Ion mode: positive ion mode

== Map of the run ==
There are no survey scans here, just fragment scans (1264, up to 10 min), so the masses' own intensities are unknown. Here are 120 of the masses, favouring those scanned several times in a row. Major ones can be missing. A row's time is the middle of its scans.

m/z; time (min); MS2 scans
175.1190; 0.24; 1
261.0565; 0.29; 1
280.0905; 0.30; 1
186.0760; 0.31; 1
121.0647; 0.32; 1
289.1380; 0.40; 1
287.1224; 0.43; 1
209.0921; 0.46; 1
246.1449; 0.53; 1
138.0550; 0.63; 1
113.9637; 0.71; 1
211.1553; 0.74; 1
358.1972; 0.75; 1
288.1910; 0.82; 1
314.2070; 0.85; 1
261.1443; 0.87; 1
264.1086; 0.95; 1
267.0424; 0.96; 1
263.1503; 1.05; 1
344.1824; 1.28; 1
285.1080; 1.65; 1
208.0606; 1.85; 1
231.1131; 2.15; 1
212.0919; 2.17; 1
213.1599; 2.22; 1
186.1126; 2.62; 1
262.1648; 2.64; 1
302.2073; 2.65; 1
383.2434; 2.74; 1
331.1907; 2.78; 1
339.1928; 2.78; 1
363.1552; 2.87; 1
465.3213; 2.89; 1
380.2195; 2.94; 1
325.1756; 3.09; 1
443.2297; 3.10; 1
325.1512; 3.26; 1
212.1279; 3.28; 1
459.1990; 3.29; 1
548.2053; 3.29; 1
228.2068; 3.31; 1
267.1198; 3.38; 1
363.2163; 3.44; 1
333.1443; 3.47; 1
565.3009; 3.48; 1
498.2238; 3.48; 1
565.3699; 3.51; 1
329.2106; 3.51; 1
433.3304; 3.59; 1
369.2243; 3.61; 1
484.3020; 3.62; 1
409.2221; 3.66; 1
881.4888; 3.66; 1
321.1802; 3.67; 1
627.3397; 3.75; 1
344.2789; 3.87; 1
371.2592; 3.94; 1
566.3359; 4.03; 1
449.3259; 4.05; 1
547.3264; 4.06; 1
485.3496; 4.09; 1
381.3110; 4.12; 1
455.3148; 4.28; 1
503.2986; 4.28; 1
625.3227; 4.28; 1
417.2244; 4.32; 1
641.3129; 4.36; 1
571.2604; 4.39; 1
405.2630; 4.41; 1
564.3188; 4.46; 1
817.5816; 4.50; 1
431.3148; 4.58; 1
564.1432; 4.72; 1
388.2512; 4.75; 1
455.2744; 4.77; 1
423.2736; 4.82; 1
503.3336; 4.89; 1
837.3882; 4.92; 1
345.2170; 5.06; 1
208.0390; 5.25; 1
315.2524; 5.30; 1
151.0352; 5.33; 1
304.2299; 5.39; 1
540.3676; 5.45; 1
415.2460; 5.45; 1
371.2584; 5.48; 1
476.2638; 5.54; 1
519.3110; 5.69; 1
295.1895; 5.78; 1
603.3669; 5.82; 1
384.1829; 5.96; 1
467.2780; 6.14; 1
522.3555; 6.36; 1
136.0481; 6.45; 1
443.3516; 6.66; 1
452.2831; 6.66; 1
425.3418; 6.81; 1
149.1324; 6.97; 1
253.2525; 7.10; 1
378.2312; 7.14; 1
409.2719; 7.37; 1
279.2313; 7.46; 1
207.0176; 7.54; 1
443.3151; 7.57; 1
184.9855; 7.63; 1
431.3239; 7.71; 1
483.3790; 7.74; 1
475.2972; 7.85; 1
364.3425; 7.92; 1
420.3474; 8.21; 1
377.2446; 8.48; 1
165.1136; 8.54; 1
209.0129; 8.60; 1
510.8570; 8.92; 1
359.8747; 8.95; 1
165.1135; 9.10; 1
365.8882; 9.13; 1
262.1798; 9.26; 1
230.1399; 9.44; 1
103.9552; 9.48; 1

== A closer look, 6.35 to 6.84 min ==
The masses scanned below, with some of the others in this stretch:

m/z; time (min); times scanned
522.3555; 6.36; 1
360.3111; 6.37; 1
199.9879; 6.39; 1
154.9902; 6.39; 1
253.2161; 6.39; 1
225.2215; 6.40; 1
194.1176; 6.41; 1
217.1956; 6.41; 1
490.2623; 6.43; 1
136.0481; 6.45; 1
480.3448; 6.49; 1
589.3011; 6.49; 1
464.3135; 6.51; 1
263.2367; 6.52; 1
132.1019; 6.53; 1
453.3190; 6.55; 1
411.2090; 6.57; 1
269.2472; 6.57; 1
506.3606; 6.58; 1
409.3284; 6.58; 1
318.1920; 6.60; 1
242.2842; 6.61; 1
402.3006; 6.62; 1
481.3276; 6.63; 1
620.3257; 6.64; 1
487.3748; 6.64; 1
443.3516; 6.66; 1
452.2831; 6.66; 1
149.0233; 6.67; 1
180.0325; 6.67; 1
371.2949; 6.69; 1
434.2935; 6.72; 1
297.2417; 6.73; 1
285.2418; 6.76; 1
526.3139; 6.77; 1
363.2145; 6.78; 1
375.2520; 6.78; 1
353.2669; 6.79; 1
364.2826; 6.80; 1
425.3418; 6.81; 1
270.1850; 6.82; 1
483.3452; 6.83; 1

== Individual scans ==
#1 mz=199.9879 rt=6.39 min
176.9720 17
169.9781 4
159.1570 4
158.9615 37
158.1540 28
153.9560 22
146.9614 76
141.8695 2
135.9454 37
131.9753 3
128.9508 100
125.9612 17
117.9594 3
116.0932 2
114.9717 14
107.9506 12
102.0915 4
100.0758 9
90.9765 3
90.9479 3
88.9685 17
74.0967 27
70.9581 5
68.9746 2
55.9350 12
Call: Reads as inorganic or metal-containing ion.

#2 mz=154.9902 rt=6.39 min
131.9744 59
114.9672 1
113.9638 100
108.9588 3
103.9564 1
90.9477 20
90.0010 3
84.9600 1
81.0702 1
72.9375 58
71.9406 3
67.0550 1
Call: Reads as inorganic or metal-containing ion.

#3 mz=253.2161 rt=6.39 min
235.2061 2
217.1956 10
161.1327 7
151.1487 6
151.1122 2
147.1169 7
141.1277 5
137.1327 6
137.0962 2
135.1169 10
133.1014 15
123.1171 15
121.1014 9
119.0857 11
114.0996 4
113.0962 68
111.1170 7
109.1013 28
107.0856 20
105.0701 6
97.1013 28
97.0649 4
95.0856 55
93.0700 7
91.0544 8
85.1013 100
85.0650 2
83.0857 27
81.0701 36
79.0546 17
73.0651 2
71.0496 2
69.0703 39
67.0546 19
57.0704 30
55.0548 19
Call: [M+H-H2O]+ of C16H30O3; best candidate, uncertain: 10-keto palmitic acid, CCCCCCC(=O)CCCCCCCCC(=O)O. Class: Fatty Acyls.
Assigned peaks: 55.0548: C4H7+ (C12H22O2 lost); 57.0704: C4H9+ (C12H20O2 lost); 67.0546: C5H7+ (C11H22O2 lost); 69.0703: C5H9+ (C11H20O2 lost); 79.0546: C6H7+ (C10H22O2 lost); 81.0701: C6H9+ (C10H20O2 lost); 83.0857: C6H11+ (C10H18O2 lost); 85.1013: C6H13+ (C10H16O2 lost); 91.0544: C7H7+; 93.0700: C7H9+ (C9H20O2 lost); 95.0856: C7H11+ (C9H18O2 lost); 97.1013: C7H13+ (C9H16O2 lost); 105.0701: C8H9+; 107.0856: C8H11+ (C8H18O2 lost); 109.1013: C8H13+ (C8H16O2 lost); 111.1170: C8H15+ (C8H14O2 lost); 113.0962: C7H13O+ (C9H16O lost); 119.0857: C9H11+; 121.1014: C9H13+ (C7H16O2 lost); 123.1171: C9H15+ (C7H14O2 lost); 133.1014: C10H13+; 135.1169: C10H15+ (C6H14O2 lost); 137.1327: C10H17+ (C6H12O2 lost); 141.1277: C9H17O+ (C7H12O lost); 151.1487: C11H19+ (C5H10O2 lost); 217.1956: C16H25+ (2 H2O lost)
Chance of each structure for C16H30O3 [M+H-H2O]+: 10-keto palmitic acid, CCCCCCC(=O)CCCCCCCCC(=O)O 58%; none of these 42%

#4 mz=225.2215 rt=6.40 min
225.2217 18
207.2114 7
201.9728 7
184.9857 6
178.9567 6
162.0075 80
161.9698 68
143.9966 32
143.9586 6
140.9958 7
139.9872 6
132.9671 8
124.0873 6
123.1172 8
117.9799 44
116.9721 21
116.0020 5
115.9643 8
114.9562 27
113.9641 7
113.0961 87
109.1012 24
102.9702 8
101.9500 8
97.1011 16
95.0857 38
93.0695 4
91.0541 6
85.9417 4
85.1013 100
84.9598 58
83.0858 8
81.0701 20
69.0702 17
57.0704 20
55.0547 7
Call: The ion is C15H29O+. This scan alone may not settle the call.

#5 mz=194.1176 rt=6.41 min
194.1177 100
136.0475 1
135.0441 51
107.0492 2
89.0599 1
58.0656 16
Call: [M]+ of C11H16NO2; best candidate, uncertain: (4-carboxyphenyl)methyl-trimethylazanium, C[N+](C)(C)Cc1ccc(C(=O)O)cc1.
Assigned peaks: 58.0656: C3H8N+ (C8H8O2 lost); 135.0441: C8H7O2+ (C3H9N lost); 194.1177: C11H16NO2+ precursor
Chance of each structure for C11H16NO2 [M]+: (4-carboxyphenyl)methyl-trimethylazanium, C[N+](C)(C)Cc1ccc(C(=O)O)cc1 58%; (3-carboxyphenyl)methyl-trimethylazanium, C[N+](C)(C)Cc1cccc(C(=O)O)c1 6%; none of these 36%

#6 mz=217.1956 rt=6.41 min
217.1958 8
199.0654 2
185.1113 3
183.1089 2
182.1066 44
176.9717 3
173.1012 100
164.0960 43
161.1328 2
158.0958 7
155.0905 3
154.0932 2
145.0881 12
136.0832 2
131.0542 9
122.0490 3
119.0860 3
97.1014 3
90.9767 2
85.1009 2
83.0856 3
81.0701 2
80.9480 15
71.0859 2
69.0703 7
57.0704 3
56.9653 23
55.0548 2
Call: Small ions: 69.0703 C5H9+.

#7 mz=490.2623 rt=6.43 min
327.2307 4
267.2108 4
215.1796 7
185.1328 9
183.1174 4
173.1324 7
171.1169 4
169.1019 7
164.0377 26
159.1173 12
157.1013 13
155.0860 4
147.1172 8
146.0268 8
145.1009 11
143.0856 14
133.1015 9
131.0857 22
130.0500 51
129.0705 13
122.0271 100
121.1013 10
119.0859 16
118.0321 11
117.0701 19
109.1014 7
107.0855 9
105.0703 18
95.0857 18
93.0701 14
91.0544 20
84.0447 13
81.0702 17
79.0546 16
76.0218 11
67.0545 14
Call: Ranked ion formulas (unconfirmed): C27H40NO5S+, score 0.82. Assuming C27H40NO5S+: peaks explained: 327.2307 C22H31O2+, 267.2108 C20H27+, 215.1796 C16H23+, 185.1328 C14H17+, 183.1174 C14H15+, 173.1324 C13H17+, 171.1169 C13H15+, 169.1019 C13H13+, 164.0377 C5H10NO3S+, 159.1173 C12H15+, 157.1013 C12H13+, 147.1172 C11H15+, 146.0268 C5H8NO2S+, 145.1009 C11H13+, 143.0856 C11H11+, 133.1015 C10H13+, 131.0857 C10H11+, 130.0500 C5H8NO3+, 129.0705 C10H9+, 122.0271 C3H8NO2S+, 121.1013 C9H13+, 119.0859 C9H11+, 118.0321 C4H8NOS+, 117.0701 C9H9+, 109.1014 C8H13+, 107.0855 C8H11+, 105.0703 C8H9+, 95.0857 C7H11+, 93.0701 C7H9+, 91.0544 C7H7+, 84.0447 C4H6NO+, 81.0702 C6H9+, 79.0546 C6H7+, 76.0218 C2H6NS+, 67.0545 C5H7+.

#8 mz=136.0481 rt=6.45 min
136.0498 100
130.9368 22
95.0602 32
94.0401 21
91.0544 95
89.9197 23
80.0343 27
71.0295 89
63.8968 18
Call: Ion formula probably C4H7N3NaO+. Another ion of the same compound would help confirm this.

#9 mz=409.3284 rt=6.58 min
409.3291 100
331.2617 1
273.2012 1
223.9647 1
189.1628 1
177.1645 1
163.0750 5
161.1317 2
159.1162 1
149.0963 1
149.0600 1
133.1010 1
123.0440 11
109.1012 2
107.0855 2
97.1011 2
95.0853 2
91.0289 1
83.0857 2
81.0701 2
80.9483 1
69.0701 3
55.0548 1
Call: Small ions: 159.1162 C12H15+, 149.0963 C10H13O+, 133.1010 C10H13+, 123.0440 C7H7O2+, 109.1012 C8H13+, 107.0855 C8H11+, 97.1011 C7H13+, 95.0853 C7H11+, 91.0289 C5H3N2+, 83.0857 C6H11+, 81.0701 C6H9+, 69.0701 C5H9+, 55.0548 C4H7+. Ranked ion formulas (unconfirmed): C23H46NaO4+, score 0.09.

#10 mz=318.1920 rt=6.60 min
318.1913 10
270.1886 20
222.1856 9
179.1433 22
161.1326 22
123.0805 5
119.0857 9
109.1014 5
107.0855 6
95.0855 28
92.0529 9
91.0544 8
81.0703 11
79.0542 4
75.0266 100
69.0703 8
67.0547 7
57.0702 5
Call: Neutral losses: CH4S to 270.1886. Ranked ion formulas (unconfirmed): C16H32NOS2+, score 0.87. Top candidate: [M+H]+ of C16H31NOS2. Assuming C16H32NOS2+: peaks explained: 270.1886 C15H28NOS+, 222.1856 C14H24NO+, 179.1433 C12H19O+, 161.1326 C12H17+, 123.0805 C8H11O+, 119.0857 C9H11+, 109.1014 C8H13+, 107.0855 C8H11+, 95.0855 C7H11+, 92.0529 C3H10NS+, 91.0544 C7H7+, 81.0703 C6H9+, 79.0542 C6H7+, 75.0266 C3H7S+, 69.0703 C5H9+, 67.0547 C5H7+, 57.0702 C4H9+.

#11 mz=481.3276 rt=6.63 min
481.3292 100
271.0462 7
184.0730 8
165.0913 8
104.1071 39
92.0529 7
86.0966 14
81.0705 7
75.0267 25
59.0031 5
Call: Small ions: 104.1071 C5H14NO+, 86.0966 C5H12N+, 81.0705 C6H9+. Possible markers: 104.1071 (choline).

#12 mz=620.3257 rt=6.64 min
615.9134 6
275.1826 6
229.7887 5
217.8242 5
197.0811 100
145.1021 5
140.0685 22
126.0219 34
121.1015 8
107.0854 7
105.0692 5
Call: Small ions: 121.1015 C9H13+, 107.0854 C8H11+.

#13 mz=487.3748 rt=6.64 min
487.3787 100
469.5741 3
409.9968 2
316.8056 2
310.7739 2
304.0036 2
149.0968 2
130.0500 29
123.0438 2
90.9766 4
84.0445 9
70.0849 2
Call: Small ions: 149.0968 C10H13O+, 130.0500 C5H8NO3+, 84.0445 C4H6NO+. Possible markers: 84.0445 (glutamate or glutamine fragment).

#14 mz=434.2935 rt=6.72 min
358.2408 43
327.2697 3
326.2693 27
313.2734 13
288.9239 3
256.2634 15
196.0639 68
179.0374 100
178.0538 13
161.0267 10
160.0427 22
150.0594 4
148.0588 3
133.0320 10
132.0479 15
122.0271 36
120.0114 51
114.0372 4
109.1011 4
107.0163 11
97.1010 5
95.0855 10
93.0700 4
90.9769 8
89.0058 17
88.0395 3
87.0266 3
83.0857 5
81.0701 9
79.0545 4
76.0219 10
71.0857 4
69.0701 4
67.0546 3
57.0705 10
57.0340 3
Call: [M+H]+ of C22H43NO5S; a weak lead is CCCCCCCCCCCCCCCC(=O)NC(CSCC(O)CO)C(=O)O or something close to it.
Assigned peaks: 57.0705: C4H9+; 69.0701: C5H9+; 71.0857: C5H11+; 76.0219: C2H6NS+; 79.0545: C6H7+; 81.0701: C6H9+; 83.0857: C6H11+; 89.0058: C3H5OS+; 95.0855: C7H11+; 97.1010: C7H13+; 107.0163: C3H7O2S+; 109.1011: C8H13+; 114.0372: C5H8NS+; 120.0114: C3H6NO2S+; 122.0271: C3H8NO2S+; 132.0479: C5H10NOS+; 133.0320: C5H9O2S+; 160.0427: C6H10NO2S+; 161.0267: C6H9O3S+; 178.0538: C6H12NO3S+; 179.0374: C6H11O4S+; 196.0639: C6H14NO4S+; 256.2634: C16H34NO+ (C6H10O4S lost); 313.2734: C19H37O3+ (C3H7NO2S lost); 326.2693: C19H36NO3+ (C3H8O2S lost); 358.2408: C19H36NO3S+ (C3H8O2 lost)

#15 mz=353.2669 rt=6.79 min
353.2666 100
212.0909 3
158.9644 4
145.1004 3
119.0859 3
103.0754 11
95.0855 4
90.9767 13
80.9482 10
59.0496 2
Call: Small ions: 119.0859 C9H11+, 103.0754 C5H11O2+, 95.0855 C7H11+, 59.0496 C3H7O+.

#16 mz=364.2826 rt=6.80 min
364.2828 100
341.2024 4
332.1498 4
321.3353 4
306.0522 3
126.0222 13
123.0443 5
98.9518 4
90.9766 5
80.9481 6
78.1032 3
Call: The ion is C20H39NNaO3+. Another ion of the same compound would help confirm this.

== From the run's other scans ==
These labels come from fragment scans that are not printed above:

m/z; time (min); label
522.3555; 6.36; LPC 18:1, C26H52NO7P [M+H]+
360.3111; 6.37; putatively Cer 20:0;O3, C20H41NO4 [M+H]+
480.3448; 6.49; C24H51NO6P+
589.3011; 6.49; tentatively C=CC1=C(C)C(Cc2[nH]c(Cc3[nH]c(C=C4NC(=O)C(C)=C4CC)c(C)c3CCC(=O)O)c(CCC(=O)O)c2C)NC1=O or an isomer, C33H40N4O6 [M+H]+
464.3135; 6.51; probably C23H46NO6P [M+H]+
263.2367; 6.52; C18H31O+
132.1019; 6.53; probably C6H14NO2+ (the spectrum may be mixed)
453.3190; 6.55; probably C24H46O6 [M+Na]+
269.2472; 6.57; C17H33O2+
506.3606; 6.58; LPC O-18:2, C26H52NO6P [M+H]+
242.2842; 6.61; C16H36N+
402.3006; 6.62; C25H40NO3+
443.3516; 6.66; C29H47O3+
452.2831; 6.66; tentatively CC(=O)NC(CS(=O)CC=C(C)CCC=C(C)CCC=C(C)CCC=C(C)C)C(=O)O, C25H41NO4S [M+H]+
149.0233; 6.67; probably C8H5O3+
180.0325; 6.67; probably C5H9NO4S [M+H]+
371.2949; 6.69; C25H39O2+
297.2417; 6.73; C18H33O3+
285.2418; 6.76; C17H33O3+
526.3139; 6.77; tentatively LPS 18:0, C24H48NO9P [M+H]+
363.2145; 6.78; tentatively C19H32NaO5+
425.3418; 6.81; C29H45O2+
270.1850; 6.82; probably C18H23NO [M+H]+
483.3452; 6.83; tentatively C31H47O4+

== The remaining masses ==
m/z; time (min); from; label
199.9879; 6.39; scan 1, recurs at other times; probably an inorganic or metal-containing ion (perhaps background, or a peak's tail)
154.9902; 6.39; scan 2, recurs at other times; probably an inorganic or metal-containing ion (perhaps background, or a peak's tail)
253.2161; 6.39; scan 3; tentatively 10-keto palmitic acid, C16H30O3 [M+H-H2O]+
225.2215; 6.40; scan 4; probably C15H29O+
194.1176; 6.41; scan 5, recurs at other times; tentatively (4-carboxyphenyl)methyl-trimethylazanium, C11H16NO2 [M]+, usually a lab contaminant (perhaps background, or a peak's tail)
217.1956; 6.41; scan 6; unknown
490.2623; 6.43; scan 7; unknown
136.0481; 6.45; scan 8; tentatively C4H7N3NaO+
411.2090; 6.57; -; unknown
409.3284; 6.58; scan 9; unknown
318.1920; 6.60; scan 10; unknown
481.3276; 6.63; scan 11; unknown
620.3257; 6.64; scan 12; unknown
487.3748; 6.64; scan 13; unknown
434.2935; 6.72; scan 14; tentatively CCCCCCCCCCCCCCCC(=O)NC(CSCC(O)CO)C(=O)O or an isomer, C22H43NO5S [M+H]+
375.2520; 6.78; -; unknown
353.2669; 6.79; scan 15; unknown
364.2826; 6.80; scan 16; probably C20H39NNaO3+